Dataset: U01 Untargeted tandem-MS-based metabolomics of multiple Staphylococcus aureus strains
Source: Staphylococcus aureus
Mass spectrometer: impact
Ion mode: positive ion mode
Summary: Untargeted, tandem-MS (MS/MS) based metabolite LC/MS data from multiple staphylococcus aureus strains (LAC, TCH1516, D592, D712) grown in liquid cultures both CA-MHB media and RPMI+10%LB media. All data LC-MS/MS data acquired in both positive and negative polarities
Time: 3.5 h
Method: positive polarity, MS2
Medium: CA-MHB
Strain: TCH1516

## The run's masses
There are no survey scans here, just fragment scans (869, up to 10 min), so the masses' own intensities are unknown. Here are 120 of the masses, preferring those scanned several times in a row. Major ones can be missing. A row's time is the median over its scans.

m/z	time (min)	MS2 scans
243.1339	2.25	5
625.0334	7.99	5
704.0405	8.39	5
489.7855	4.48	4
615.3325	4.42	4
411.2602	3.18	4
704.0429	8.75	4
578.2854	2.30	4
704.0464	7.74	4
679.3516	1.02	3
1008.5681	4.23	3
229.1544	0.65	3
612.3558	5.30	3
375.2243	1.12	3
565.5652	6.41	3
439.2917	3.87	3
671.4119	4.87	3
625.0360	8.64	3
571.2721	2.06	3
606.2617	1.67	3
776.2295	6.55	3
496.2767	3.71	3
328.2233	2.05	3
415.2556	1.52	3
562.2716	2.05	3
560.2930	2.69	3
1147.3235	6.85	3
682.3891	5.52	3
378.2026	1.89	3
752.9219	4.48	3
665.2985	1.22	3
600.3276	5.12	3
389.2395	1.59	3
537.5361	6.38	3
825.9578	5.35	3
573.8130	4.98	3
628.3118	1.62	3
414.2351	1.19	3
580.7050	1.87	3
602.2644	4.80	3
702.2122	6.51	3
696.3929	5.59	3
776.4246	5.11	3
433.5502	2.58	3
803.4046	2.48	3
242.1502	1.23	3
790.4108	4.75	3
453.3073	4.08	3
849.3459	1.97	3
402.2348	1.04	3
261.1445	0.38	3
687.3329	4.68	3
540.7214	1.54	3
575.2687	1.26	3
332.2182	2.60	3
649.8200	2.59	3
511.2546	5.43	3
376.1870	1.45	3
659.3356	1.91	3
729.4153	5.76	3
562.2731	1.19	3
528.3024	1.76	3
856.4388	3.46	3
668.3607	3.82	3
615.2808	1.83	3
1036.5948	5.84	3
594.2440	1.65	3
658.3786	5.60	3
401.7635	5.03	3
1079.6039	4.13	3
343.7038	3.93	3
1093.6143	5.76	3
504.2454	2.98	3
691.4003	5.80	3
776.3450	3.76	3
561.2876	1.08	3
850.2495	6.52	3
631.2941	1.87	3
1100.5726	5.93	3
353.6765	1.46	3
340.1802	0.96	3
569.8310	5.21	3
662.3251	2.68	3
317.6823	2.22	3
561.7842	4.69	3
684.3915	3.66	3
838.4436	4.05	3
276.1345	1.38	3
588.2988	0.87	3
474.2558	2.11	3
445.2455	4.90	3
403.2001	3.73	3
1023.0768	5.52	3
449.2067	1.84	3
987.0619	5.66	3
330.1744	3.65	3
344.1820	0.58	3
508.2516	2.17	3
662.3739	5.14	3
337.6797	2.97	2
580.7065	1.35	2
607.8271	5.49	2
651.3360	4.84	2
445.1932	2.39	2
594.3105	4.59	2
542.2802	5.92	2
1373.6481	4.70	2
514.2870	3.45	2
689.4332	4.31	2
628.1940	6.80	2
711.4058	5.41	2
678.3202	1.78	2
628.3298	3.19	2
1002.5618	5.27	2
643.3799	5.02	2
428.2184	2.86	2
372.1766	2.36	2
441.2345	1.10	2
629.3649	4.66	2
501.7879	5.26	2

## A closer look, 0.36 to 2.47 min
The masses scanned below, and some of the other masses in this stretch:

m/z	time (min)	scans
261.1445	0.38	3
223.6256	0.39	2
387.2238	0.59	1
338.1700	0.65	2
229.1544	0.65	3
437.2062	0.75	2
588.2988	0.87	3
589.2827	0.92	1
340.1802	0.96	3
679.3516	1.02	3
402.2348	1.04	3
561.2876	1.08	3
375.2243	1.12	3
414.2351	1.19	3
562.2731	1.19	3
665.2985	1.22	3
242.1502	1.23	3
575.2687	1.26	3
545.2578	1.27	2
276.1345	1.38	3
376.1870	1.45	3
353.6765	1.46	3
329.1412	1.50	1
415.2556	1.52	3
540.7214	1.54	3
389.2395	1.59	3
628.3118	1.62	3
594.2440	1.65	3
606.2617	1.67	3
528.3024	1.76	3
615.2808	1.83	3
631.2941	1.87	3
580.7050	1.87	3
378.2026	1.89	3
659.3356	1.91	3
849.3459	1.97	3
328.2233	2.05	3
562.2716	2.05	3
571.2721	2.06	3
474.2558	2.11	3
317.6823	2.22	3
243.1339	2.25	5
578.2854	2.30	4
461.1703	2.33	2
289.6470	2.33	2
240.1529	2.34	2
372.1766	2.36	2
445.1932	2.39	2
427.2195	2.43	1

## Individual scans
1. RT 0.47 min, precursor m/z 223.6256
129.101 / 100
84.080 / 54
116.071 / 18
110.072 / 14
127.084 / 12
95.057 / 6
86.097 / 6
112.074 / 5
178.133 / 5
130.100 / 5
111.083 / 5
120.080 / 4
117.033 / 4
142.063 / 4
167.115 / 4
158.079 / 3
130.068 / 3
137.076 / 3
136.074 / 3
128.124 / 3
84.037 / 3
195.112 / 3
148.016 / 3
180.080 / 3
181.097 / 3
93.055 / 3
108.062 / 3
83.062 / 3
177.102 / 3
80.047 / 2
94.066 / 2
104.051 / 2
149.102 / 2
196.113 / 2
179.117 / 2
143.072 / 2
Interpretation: No annotation.

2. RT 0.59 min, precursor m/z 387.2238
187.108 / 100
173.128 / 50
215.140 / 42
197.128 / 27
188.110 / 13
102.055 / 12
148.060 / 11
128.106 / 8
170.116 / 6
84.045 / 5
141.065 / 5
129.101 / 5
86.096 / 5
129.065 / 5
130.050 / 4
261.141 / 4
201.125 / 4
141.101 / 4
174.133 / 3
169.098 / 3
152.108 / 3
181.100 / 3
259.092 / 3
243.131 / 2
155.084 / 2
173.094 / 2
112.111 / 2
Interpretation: C17H31N4O6+; most likely C17H30N4O6 as [M+H]+. No structure assigned. A better scan would help confirm this.
Peaks: 215.140: C10H19N2O3+; 197.128: C10H17N2O2+; 187.108: C8H15N2O3+; 173.128: C8H17N2O2+; 170.116: C9H16NO2+; 148.060: C5H10NO4+; 141.065: C6H9N2O2+; 130.050: C5H8NO3+; 129.101: C6H13N2O+; 129.065: C5H9N2O2+; 128.106: C7H14NO+; 102.055: C4H8NO2+; 86.096: C5H12N+; 84.045: C4H6NO+
Structure candidates for C17H30N4O6 [M+H]+, most likely first: CCC(C)C(NC(=O)C(N)CO)C(=O)N1CCCC1C(=O)NC(C)C(=O)O (in silico): 0.07; CC(C)CC(NC(=O)C(N)CO)C(=O)N1CCCC1C(=O)NC(C)C(=O)O (in silico): 0.07; CC(NC(=O)C1CCCN1C(=O)C(NC(=O)C(N)C(C)O)C(C)C)C(=O)O (in silico): 0.03; none of these: 0.83

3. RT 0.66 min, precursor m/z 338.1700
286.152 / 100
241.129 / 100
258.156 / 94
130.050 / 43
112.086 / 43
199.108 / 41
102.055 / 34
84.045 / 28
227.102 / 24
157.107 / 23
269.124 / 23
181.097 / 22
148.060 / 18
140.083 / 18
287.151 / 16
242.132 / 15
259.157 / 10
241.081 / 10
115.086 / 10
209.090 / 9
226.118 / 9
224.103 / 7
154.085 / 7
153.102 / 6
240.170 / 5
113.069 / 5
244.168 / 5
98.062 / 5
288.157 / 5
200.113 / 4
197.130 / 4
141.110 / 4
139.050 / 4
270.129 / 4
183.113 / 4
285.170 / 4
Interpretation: Low-mass fragments fit 153.102 C8H13N2O+, 130.050 C5H8NO3+, 115.086 C5H11N2O+, 102.055 C4H8NO2+, 84.045 C4H6NO+. Often a marker: 84.045 (glutamate or glutamine fragment); isomers are possible. Ranked ion formulas (unconfirmed): C16H24N3O5+ 0.21.

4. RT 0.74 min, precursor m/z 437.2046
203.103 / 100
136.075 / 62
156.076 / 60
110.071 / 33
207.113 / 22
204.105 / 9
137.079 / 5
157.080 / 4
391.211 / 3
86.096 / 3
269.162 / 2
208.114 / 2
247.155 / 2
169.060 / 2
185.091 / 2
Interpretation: C20H29N4O7+; most likely C20H28N4O7 as [M+H]+. No structure assigned. A better scan would help confirm this.
Peaks: 207.113: C11H15N2O2+; 203.103: C8H15N2O4+; 156.076: C6H10N3O2+; 136.075: C8H10NO+; 110.071: C5H8N3+
Structure candidates for C20H28N4O7 [M+H]+, most likely first: CC(N)C(=O)NC(Cc1ccc(O)cc1)C(=O)N1CCCC1C(=O)NC(CO)C(=O)O (in silico): 0.17; none of these: 0.83

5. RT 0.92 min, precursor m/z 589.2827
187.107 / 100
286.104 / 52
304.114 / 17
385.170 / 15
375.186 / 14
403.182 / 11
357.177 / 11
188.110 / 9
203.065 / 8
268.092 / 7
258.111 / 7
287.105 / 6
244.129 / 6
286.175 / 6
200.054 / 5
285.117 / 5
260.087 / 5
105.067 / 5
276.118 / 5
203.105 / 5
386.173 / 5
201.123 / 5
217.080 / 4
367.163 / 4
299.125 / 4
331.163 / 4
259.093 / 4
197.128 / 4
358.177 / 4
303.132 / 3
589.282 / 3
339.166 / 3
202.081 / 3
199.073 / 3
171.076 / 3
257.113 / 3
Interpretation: Tentative composition C24H41N6O11+.
Peaks: 589.282: C24H41N6O11+ precursor; 357.177: C15H25N4O6+; 286.175: C13H24N3O4+; 276.118: C10H18N3O6+; 268.092: C11H14N3O5+; 260.087: C9H14N3O6+; 258.111: C15H16NO3+; 244.129: C10H18N3O4+; 217.080: C8H13N2O5+; 201.123: C9H17N2O3+; 187.107: C8H15N2O3+; 105.067: C3H9N2O2+

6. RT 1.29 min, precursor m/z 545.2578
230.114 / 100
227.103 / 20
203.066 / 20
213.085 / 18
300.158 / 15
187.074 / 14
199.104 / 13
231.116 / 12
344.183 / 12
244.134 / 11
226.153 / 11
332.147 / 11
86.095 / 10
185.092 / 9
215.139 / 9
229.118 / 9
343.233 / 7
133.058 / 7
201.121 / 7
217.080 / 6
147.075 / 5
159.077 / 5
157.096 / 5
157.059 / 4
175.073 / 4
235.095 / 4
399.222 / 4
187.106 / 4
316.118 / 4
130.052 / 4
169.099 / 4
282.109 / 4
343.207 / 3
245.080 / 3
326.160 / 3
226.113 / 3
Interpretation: Low-mass fragments fit 147.075 C5H11N2O3+, 86.095 C5H12N+.

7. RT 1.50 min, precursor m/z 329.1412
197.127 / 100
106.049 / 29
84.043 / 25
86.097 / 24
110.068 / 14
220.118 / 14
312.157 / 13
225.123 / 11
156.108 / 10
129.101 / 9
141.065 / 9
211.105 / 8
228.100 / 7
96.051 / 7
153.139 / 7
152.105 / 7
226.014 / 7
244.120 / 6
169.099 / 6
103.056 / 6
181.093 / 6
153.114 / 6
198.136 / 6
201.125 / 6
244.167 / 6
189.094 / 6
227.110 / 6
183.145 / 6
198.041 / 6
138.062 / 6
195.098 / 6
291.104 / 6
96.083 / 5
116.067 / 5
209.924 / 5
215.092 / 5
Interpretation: Low-mass fragments fit 106.049 C3H8NO3+, 86.097 C5H12N+. Often a marker: 86.097 (leucine or isoleucine immonium); isomers are possible.

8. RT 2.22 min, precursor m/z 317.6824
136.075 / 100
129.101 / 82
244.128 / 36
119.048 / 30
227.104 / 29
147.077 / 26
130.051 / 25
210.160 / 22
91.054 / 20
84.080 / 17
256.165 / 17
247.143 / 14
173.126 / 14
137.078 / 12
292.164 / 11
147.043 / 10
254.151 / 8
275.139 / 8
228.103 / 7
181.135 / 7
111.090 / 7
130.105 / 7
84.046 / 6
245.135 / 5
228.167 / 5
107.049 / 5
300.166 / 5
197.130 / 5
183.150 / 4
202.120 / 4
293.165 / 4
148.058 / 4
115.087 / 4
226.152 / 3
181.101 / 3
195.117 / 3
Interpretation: Low-mass fragments fit 91.054 C7H7+, 84.080 C5H10N+. Often a marker: 91.054 (benzyl or tropylium), 84.080 (lysine or pipecolate immonium); isomers are possible.

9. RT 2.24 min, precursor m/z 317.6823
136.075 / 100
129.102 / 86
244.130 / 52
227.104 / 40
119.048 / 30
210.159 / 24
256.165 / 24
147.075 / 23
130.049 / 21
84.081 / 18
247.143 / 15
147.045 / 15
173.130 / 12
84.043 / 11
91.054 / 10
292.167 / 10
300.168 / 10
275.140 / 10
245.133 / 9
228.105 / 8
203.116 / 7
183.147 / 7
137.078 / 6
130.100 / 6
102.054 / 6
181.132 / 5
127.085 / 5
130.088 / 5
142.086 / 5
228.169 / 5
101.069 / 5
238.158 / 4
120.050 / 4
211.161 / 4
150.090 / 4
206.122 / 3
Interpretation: Low-mass fragments fit 102.054 C4H8NO2+, 91.054 C7H7+, 84.081 C5H10N+. Often a marker: 84.081 (lysine or pipecolate immonium); isomers are possible.

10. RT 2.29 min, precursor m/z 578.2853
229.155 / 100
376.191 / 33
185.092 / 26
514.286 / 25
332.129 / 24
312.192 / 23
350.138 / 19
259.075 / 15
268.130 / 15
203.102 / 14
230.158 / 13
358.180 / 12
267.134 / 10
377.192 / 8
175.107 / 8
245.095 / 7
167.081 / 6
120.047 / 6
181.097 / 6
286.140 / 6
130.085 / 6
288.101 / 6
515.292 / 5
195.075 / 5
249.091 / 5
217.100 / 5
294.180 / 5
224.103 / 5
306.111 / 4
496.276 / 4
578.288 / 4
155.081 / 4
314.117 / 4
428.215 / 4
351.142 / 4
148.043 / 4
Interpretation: C24H44N5O9S+; most likely C24H43N5O9S as [M+H]+. No structure assigned.
Peaks: 578.288: C24H44N5O9S+ precursor; 350.138: C13H24N3O6S+; 294.180: C15H24N3O3+; 229.155: C11H21N2O3+; 203.102: C8H15N2O4+; 195.075: C9H11N2O3+; 185.092: C8H13N2O3+; 181.097: C9H13N2O2+; 175.107: C7H15N2O3+; 167.081: C8H11N2O2+; 155.081: C7H11N2O2+; 130.085: C6H12NO2+; 120.047: C4H10NOS+

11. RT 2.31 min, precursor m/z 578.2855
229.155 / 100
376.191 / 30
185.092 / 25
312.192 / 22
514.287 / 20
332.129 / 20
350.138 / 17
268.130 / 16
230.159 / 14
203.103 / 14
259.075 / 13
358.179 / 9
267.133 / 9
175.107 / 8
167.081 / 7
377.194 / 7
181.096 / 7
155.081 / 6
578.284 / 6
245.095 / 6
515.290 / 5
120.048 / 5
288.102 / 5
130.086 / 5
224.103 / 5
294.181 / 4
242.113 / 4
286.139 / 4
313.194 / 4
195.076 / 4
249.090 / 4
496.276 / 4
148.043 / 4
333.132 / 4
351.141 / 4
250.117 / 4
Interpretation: C24H44N5O9S+; most likely C24H43N5O9S as [M+H]+. No structure assigned.
Peaks: 578.284: C24H44N5O9S+ precursor; 350.138: C13H24N3O6S+; 332.129: C13H22N3O5S+; 267.133: C13H19N2O4+; 242.113: C10H16N3O4+; 229.155: C11H21N2O3+; 203.103: C8H15N2O4+; 195.076: C9H11N2O3+; 185.092: C8H13N2O3+; 181.096: C9H13N2O2+; 175.107: C7H15N2O3+; 167.081: C8H11N2O2+; 155.081: C7H11N2O2+; 148.043: C5H10NO2S+; 130.086: C6H12NO2+; 120.048: C4H10NOS+

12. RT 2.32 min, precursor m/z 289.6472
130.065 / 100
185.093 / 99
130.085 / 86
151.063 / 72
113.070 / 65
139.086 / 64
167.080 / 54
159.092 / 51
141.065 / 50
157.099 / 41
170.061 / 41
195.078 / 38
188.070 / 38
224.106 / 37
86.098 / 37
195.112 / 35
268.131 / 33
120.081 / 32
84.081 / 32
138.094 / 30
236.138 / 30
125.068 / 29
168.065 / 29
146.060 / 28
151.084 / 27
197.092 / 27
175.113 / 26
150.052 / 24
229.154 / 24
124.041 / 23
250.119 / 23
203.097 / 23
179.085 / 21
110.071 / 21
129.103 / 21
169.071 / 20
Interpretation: Low-mass fragments fit 84.081 C5H10N+. Often a marker: 84.081 (lysine or pipecolate immonium); isomers are possible.

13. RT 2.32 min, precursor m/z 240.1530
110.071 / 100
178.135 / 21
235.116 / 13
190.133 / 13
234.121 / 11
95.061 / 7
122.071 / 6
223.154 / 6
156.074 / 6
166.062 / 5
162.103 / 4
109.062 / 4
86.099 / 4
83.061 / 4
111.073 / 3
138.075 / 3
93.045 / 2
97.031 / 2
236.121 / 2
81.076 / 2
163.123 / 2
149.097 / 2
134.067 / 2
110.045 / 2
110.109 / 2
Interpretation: Low-mass fragments fit 95.061 C5H7N2+. Ranked ion formulas (unconfirmed): C12H22N3S+ 0.37.

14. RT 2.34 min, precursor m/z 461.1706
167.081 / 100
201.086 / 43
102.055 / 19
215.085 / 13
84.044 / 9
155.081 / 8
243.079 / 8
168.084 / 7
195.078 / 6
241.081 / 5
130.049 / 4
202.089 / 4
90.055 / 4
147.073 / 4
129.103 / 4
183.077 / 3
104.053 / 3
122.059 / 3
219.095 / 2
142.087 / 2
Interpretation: Tentative composition C18H29N4O8S+.
Peaks: 241.081: C10H13N2O5+; 201.086: C8H13N2O4+; 195.078: C6H15N2O3S+; 167.081: C8H11N2O2+; 155.081: C7H11N2O2+; 130.049: C5H8NO3+; 102.055: C4H8NO2+; 90.055: C3H8NO2+; 84.044: C4H6NO+

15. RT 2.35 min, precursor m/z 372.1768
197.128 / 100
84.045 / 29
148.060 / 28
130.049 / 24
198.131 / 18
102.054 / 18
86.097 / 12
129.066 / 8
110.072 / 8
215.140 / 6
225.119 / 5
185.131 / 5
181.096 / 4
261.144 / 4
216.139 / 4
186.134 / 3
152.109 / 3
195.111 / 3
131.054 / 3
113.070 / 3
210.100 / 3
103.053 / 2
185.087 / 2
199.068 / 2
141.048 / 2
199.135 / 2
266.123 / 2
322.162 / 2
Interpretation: C16H26N3O7+; most likely C16H25N3O7 as [M+H]+. No structure assigned.
Peaks: 261.144: C11H21N2O5+; 197.128: C10H17N2O2+; 185.131: C14H17+; 181.096: C9H13N2O2+; 148.060: C5H10NO4+; 130.049: C5H8NO3+; 129.066: C5H9N2O2+; 102.054: C4H8NO2+; 86.097: C5H12N+; 84.045: C4H6NO+
Structure candidates, most likely first: CC(C)CC(NC(=O)C1CCC(=O)N1)C(=O)NC(CCC(=O)O)C(=O)O as [M+H]+ (in silico): 0.15; Glu-Leu-Glu, CC(C)CC(NC(=O)C(N)CCC(=O)O)C(=O)NC(CCC(=O)O)C(=O)O as [M+H-H2O]+: 0.10; none of these: 0.75

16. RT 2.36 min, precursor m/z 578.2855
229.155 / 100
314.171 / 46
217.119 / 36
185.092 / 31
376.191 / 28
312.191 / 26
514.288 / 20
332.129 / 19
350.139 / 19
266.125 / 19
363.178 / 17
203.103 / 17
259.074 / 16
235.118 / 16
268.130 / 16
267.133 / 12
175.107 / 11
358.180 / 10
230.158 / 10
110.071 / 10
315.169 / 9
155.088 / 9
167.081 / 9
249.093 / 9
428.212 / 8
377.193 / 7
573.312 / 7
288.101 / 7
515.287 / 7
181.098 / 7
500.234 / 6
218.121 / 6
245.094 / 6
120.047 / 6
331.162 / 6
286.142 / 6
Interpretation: C24H44N5O9S+; most likely C24H43N5O9S as [M+H]+. No structure assigned. A better scan would help confirm this.
Peaks: 500.234: C18H38N5O9S+ (C6H6 lost); 363.178: C20H27O6+; 350.139: C13H24N3O6S+; 332.129: C13H22N3O5S+; 267.133: C13H19N2O4+; 249.093: C14H17O2S+; 229.155: C11H21N2O3+; 217.119: C9H17N2O4+; 203.103: C8H15N2O4+; 185.092: C8H13N2O3+; 175.107: C7H15N2O3+; 167.081: C8H11N2O2+; 155.088: C9H15S+; 120.047: C4H10NOS+; 110.071: C5H8N3+

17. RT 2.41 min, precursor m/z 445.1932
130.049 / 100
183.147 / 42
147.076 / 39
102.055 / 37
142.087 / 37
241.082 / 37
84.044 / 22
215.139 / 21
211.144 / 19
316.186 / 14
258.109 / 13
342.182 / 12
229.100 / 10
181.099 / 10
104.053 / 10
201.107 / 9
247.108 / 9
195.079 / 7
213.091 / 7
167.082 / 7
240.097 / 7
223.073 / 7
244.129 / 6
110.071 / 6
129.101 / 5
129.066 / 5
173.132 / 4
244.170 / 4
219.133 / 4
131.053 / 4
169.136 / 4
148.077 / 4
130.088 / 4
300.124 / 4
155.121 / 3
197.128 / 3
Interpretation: Low-mass fragments fit 142.087 C7H12NO2+, 130.049 C5H8NO3+, 102.055 C4H8NO2+.

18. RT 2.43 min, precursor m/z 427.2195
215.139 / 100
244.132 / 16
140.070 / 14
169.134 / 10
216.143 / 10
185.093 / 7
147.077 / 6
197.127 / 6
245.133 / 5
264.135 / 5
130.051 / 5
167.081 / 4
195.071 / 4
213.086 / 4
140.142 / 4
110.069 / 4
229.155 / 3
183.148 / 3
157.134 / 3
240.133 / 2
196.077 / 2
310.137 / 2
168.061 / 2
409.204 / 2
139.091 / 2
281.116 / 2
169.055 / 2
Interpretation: Ion formula C19H31N4O7+; adduct and structure open.
Peaks: 244.132: C15H18NO2+; 215.139: C10H19N2O3+; 197.127: C10H17N2O2+; 195.071: C4H11N4O5+; 167.081: C8H11N2O2+; 147.077: C5H11N2O3+; 140.070: C7H10NO2+
Structure candidates for C19H32N4O8 [M+H-H2O]+, most likely first: CC(C)C(NC(=O)C1CCCN1C(=O)C(NC(=O)C(N)CCC(=O)O)C(C)O)C(=O)O (in silico): 0.17; none of these: 0.83

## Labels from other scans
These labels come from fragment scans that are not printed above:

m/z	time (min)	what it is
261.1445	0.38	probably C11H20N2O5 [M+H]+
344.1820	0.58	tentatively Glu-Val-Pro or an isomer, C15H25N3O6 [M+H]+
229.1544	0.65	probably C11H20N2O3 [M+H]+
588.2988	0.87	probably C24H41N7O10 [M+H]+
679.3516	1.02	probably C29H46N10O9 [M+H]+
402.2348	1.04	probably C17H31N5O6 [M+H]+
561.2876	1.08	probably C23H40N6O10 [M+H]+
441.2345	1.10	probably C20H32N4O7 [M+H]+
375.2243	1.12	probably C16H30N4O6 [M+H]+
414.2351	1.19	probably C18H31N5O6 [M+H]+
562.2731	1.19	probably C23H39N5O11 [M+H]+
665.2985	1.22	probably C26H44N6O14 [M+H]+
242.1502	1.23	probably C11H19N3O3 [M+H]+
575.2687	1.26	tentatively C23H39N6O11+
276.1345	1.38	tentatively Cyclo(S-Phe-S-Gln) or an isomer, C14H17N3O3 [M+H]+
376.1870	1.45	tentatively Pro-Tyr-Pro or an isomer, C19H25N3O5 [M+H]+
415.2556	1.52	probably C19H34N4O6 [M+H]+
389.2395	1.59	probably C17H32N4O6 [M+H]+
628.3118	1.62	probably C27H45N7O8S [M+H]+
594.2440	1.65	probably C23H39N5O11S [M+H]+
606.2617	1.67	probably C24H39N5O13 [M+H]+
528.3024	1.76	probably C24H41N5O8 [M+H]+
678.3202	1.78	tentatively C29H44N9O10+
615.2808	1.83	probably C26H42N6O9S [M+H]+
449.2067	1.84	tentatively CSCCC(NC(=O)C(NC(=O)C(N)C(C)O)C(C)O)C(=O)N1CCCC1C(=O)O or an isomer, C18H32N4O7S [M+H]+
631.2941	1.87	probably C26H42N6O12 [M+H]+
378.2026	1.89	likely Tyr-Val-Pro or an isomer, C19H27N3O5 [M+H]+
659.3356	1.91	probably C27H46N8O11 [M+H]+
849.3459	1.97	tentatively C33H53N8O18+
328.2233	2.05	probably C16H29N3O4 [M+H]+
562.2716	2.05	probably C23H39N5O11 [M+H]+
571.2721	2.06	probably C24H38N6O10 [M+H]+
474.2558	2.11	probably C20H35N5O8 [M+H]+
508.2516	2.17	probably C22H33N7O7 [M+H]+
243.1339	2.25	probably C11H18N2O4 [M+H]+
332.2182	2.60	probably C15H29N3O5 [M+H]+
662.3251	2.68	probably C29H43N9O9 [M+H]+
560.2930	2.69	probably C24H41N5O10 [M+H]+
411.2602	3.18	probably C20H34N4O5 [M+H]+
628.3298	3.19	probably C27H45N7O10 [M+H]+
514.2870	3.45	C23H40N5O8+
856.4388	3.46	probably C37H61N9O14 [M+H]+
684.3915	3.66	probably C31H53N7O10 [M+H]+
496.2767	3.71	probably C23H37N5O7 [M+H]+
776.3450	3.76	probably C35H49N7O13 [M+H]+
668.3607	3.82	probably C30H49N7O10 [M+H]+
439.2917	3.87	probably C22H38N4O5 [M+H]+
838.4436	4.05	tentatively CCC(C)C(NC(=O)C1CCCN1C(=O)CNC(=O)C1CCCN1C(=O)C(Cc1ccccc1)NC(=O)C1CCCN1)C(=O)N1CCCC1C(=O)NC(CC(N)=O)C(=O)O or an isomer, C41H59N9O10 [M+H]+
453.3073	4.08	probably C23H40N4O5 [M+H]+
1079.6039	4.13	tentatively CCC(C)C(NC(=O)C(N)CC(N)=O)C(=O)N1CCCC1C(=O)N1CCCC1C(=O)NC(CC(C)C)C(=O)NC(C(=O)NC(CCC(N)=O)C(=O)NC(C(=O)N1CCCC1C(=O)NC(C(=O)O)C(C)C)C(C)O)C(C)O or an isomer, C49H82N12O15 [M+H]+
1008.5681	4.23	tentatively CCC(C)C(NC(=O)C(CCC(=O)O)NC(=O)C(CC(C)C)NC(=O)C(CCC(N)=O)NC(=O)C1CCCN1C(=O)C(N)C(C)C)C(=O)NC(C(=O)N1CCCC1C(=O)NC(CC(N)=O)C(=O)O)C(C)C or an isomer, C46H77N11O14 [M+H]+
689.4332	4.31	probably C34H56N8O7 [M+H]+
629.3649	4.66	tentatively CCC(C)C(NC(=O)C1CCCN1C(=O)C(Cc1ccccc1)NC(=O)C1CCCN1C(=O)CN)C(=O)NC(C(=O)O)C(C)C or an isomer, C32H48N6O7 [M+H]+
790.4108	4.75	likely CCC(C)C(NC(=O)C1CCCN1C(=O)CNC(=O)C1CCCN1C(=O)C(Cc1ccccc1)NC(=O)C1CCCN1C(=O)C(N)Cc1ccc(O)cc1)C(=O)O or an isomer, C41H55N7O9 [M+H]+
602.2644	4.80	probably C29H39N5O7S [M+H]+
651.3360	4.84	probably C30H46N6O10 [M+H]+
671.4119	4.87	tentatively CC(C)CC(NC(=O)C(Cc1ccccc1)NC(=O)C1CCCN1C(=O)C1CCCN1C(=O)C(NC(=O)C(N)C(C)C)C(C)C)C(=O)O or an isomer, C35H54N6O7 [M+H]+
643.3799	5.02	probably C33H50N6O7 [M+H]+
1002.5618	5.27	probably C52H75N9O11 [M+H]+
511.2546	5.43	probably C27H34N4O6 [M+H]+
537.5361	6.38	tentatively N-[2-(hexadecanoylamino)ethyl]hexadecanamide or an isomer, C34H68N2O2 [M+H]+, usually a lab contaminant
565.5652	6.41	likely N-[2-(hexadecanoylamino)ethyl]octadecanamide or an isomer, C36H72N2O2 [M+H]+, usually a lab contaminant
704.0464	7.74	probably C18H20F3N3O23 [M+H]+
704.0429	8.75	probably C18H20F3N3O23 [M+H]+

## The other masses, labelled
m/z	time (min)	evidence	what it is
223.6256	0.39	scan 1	no label
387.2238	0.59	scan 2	probably C17H30N4O6 [M+H]+
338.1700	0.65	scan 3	no label
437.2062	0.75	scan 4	probably C20H28N4O7 [M+H]+
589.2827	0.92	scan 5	tentatively C24H41N6O11+
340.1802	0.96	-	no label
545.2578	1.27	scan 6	no label
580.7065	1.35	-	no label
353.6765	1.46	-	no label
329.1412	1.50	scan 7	no label
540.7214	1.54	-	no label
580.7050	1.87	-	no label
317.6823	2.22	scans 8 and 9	no label
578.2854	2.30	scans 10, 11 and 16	probably C24H43N5O9S [M+H]+
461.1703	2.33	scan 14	tentatively C18H29N4O8S+
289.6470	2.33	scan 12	no label
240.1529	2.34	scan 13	no label
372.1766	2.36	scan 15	probably C16H25N3O7 [M+H]+
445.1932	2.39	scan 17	no label
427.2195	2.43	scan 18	C19H31N4O7+
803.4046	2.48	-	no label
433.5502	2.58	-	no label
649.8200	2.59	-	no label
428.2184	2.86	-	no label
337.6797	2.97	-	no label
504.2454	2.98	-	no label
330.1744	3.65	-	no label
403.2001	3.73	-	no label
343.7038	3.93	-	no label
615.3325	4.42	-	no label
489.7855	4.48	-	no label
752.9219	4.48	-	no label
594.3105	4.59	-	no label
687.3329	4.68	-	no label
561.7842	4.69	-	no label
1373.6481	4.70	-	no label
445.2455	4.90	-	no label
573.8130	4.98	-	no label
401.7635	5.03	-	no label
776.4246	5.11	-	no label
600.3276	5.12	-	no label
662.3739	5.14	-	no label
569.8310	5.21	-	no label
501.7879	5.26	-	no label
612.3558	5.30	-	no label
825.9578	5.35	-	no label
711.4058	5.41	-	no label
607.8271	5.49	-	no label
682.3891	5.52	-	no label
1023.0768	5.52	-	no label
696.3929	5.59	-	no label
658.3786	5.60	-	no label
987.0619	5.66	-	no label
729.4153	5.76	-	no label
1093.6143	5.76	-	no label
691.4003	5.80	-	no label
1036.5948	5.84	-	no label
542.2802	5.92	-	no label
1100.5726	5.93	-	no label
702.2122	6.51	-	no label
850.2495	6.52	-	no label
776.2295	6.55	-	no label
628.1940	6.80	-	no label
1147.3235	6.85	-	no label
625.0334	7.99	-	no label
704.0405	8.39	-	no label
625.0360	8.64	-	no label